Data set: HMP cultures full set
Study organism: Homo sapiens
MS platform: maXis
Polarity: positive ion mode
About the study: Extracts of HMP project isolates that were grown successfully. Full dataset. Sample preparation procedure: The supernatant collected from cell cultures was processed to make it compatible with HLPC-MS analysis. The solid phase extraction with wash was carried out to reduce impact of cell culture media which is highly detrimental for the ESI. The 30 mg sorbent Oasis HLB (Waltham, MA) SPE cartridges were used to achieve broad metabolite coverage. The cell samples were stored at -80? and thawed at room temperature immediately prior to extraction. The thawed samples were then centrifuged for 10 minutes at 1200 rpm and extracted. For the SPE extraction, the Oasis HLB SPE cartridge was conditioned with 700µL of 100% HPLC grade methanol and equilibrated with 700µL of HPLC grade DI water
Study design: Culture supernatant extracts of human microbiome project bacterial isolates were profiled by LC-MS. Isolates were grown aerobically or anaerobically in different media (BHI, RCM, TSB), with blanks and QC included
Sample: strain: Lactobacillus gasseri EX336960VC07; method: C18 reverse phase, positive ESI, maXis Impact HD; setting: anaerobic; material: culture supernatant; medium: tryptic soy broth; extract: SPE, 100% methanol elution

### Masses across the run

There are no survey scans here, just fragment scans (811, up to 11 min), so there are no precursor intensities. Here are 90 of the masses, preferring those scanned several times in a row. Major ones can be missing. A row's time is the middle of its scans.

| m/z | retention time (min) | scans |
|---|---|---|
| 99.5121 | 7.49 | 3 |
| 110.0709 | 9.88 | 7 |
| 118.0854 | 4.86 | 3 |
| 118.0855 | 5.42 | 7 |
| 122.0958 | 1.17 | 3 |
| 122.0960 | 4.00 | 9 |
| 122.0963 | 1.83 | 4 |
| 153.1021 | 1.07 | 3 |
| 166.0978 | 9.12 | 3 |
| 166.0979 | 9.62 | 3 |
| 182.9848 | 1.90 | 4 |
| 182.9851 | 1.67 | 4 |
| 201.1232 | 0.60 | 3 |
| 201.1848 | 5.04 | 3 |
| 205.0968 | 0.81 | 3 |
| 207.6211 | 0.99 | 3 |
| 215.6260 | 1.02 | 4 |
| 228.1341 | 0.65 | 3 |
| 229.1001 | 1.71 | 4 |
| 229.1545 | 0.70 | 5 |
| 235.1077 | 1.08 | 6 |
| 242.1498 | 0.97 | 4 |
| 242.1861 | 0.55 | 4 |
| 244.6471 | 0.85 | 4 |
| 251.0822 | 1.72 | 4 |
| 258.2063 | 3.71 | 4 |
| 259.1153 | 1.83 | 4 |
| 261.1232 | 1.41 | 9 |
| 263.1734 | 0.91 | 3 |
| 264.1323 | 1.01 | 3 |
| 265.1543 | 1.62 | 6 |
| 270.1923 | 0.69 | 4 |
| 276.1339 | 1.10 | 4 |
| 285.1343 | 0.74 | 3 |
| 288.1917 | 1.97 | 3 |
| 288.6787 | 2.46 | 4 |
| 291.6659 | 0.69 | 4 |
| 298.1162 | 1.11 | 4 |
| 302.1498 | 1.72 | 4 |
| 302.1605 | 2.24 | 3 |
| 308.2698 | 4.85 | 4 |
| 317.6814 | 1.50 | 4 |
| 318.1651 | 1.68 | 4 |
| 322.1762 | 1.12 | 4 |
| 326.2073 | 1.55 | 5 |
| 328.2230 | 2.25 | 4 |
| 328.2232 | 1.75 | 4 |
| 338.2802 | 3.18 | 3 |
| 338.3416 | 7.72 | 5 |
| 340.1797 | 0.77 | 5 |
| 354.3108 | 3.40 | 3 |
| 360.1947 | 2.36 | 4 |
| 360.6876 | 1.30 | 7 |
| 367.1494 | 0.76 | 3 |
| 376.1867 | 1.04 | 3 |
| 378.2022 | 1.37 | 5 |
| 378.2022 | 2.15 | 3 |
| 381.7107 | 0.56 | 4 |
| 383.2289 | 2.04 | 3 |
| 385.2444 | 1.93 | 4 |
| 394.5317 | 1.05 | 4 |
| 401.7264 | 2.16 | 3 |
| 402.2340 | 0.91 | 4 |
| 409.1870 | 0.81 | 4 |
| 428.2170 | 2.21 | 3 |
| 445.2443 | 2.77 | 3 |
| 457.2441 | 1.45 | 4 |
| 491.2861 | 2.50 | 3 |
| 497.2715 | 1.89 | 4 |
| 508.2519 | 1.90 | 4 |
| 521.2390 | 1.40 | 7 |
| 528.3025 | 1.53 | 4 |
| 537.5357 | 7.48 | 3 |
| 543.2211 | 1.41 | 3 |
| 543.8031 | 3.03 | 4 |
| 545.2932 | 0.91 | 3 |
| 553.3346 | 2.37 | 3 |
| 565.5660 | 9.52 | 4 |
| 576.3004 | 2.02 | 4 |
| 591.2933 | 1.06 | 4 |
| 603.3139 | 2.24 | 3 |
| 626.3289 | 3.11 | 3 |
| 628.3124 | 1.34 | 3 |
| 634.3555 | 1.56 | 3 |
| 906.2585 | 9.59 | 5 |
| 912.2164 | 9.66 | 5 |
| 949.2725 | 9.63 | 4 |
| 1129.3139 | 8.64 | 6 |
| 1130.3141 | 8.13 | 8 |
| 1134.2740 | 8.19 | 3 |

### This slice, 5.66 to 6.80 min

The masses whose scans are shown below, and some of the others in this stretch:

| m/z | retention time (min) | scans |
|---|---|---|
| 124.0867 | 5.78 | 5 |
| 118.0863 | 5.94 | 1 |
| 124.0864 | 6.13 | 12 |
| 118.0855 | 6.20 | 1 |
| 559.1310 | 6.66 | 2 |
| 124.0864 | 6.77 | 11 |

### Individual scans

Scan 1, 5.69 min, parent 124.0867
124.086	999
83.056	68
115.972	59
Ion formula C6H10N3+; adduct and structure open. A better scan would help confirm this.

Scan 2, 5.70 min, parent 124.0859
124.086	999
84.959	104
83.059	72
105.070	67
Ion formula C6H10N3+; adduct and structure open. A better scan would help confirm this.

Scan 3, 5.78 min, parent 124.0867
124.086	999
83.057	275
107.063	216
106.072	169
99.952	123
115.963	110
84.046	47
Ion formula C6H10N3+; adduct and structure open. A better scan would help confirm this.

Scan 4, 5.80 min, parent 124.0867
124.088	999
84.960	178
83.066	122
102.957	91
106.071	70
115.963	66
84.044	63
Ion formula C6H10N3+; adduct and structure open. A better scan would help confirm this.

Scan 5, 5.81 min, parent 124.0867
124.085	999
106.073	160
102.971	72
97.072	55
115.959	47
Ion C6H10N3+, likely [M+H]+ of C6H9N3; structure open.

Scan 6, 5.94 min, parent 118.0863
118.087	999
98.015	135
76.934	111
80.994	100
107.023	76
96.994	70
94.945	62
Tentative composition C5H12NO2+. A better scan would help confirm this.

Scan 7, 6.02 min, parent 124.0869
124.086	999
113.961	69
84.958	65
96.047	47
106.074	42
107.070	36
Ion C6H10N3+, likely [M+H]+ of C6H9N3; structure open.

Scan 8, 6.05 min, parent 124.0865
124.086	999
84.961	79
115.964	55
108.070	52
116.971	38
Tentative composition C6H10N3+.

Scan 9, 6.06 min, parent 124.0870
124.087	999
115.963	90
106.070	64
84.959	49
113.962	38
Tentative composition C6H10N3+.

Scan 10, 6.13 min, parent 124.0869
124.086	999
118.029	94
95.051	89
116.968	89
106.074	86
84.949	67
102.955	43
Tentative composition C6H10N3+.

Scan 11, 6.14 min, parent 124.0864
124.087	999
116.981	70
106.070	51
Ion formula C6H10N3+; adduct and structure open. A better scan would help confirm this.

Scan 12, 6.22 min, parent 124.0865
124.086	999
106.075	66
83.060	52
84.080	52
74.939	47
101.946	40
Ion formula C6H10N3+; adduct and structure open.

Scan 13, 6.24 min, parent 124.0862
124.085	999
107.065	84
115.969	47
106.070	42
Tentative composition C6H10N3+.

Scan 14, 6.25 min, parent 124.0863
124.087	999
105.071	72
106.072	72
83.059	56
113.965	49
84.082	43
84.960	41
Tentative composition C6H10N3+.

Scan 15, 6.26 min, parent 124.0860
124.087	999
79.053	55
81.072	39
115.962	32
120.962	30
Tentative composition C6H10N3+.

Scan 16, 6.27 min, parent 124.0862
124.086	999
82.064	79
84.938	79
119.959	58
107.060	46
Ion C6H10N3+, likely [M+H]+ of C6H9N3; structure open.

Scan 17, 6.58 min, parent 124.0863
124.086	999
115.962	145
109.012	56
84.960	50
Tentative composition C6H10N3+. A better scan would help confirm this.

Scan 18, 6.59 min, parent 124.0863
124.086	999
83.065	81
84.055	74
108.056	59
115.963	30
Ion C6H10N3+, likely [M+H]+ of C6H9N3; structure open. A better scan would help confirm this. Confidence 0.89.
Annotated peaks: 84.055 C3H6N3+ (C3H4 lost) | 108.056 C5H6N3+ (CH4 lost) | 124.086 C6H10N3+ (precursor)
Candidates for C6H9N3 [M+H]+, with the chance of each: 3,3'-Iminobispropanenitrile, N#CCCNCCC#N 31% | none of these 69%

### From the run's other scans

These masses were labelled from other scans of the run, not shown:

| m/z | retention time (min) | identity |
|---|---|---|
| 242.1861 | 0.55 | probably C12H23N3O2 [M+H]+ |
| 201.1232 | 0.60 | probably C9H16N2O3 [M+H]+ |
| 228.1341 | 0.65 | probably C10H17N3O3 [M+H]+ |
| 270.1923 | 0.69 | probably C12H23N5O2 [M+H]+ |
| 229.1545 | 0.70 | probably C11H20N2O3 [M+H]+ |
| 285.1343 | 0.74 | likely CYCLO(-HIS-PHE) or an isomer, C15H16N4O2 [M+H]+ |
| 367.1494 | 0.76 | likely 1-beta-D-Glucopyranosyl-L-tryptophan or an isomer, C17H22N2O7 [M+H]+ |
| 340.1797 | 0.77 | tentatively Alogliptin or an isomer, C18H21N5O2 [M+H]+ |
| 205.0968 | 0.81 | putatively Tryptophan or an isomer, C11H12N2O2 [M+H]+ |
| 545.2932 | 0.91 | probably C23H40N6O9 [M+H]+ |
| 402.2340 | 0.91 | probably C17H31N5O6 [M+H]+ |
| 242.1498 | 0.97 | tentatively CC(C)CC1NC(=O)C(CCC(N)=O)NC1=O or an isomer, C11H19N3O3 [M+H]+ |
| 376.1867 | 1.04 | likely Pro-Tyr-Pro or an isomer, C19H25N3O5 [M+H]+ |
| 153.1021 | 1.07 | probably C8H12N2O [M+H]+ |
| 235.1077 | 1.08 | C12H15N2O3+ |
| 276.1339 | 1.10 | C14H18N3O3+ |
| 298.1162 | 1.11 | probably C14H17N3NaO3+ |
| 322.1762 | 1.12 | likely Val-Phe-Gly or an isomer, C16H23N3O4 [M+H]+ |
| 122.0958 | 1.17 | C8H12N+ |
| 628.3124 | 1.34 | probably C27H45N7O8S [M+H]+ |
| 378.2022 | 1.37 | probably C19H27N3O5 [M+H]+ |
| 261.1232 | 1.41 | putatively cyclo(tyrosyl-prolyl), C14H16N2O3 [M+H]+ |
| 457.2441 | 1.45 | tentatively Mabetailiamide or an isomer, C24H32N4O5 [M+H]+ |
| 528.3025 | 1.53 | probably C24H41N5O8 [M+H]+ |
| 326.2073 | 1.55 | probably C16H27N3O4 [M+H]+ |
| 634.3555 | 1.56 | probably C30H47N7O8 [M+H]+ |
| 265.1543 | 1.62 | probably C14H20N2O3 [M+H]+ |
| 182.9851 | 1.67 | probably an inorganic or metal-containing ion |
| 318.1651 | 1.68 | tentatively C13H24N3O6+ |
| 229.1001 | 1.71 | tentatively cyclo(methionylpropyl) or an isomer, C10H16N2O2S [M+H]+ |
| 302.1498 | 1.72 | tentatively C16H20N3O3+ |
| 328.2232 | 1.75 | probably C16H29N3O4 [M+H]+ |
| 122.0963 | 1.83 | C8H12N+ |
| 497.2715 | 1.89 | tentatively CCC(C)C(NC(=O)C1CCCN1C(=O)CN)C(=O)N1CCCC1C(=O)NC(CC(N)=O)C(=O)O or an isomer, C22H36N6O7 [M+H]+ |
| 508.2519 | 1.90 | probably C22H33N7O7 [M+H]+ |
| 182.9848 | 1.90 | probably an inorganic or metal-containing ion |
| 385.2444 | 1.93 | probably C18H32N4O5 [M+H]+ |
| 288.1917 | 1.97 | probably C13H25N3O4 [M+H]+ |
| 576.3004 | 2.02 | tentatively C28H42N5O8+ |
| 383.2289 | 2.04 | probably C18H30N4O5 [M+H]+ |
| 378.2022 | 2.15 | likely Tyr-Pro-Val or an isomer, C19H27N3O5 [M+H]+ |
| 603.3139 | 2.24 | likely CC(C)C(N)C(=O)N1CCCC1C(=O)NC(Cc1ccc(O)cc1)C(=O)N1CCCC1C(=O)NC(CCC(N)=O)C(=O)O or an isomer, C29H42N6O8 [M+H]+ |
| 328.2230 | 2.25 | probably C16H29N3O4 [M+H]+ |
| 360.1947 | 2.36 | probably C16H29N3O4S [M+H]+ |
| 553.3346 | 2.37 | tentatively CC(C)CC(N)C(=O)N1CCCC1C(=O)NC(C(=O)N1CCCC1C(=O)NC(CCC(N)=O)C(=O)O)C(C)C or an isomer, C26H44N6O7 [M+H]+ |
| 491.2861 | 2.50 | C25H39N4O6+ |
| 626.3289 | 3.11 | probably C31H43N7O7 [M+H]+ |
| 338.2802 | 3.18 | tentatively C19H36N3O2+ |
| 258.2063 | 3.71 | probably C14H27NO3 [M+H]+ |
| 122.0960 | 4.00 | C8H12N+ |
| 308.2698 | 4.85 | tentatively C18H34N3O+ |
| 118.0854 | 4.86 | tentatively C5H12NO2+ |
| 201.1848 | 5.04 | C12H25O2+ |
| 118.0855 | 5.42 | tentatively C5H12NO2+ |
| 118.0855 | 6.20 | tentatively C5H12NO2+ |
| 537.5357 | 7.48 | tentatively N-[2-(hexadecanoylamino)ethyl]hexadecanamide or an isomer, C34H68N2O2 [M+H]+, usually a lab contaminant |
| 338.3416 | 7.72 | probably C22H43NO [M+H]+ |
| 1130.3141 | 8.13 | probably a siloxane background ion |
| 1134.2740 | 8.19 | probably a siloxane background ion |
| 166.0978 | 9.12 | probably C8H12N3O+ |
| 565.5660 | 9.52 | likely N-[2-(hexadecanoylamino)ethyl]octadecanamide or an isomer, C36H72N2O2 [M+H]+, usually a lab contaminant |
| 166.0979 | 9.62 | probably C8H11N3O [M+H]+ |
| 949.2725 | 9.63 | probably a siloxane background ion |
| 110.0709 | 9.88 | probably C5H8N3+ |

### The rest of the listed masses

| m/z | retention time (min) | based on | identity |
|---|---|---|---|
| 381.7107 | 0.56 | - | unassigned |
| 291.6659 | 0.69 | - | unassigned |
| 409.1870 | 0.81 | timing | probably [2M+H]+ of the molecule that gives 205.0968 (putatively Tryptophan or an isomer) |
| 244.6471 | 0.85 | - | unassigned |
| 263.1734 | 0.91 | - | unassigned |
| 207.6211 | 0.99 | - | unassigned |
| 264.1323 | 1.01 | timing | probably [M+Na]+ of the molecule that gives 242.1498 (tentatively CC(C)CC1NC(=O)C(CCC(N)=O)NC1=O or an isomer) |
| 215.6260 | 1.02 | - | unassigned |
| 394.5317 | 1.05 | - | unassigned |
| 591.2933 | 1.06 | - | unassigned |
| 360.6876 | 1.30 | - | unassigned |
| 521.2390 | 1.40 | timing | probably [2M+H]+ of the molecule that gives 261.1232 (putatively cyclo(tyrosyl-prolyl)) |
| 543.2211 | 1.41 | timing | probably [2M+Na]+ of the molecule that gives 261.1232 (putatively cyclo(tyrosyl-prolyl)) |
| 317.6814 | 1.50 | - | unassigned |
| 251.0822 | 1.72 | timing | probably [M+Na]+ of the molecule that gives 229.1001 (tentatively cyclo(methionylpropyl) or an isomer) |
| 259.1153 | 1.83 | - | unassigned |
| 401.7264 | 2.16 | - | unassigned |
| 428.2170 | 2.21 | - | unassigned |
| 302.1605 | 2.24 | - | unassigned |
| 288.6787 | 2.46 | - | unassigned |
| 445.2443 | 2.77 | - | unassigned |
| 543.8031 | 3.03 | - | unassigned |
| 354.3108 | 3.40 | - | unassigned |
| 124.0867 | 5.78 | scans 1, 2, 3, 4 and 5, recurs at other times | probably C6H9N3 [M+H]+ (perhaps background, or a peak's tail) |
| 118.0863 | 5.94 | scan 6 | tentatively C5H12NO2+ |
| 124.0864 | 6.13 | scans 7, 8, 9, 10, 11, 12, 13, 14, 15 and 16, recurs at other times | probably C6H9N3 [M+H]+ (perhaps background, or a peak's tail) |
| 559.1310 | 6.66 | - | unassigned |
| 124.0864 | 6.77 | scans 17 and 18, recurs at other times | probably C6H9N3 [M+H]+ (perhaps background, or a peak's tail) |
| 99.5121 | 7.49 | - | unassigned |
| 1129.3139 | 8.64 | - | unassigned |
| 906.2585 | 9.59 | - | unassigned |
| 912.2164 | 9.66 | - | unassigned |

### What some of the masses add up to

- At 0.81 min, 2 masses probably come from one molecule, putatively Tryptophan or an isomer (C11H12N2O2): 205.0968 [M+H]+ and 409.1870 [2M+H]+.
- At 0.97 min, 2 masses probably come from one molecule, tentatively CC(C)CC1NC(=O)C(CCC(N)=O)NC1=O or an isomer (C11H19N3O3): 242.1498 [M+H]+ and 264.1323 [M+Na]+.
- At 1.41 min, 3 masses probably come from one molecule, putatively cyclo(tyrosyl-prolyl) (C14H16N2O3): 261.1232 [M+H]+, 521.2390 [2M+H]+ and 543.2211 [2M+Na]+.
- At 1.71 min, 2 masses probably come from one molecule, tentatively cyclo(methionylpropyl) or an isomer (C10H16N2O2S): 229.1001 [M+H]+ and 251.0822 [M+Na]+.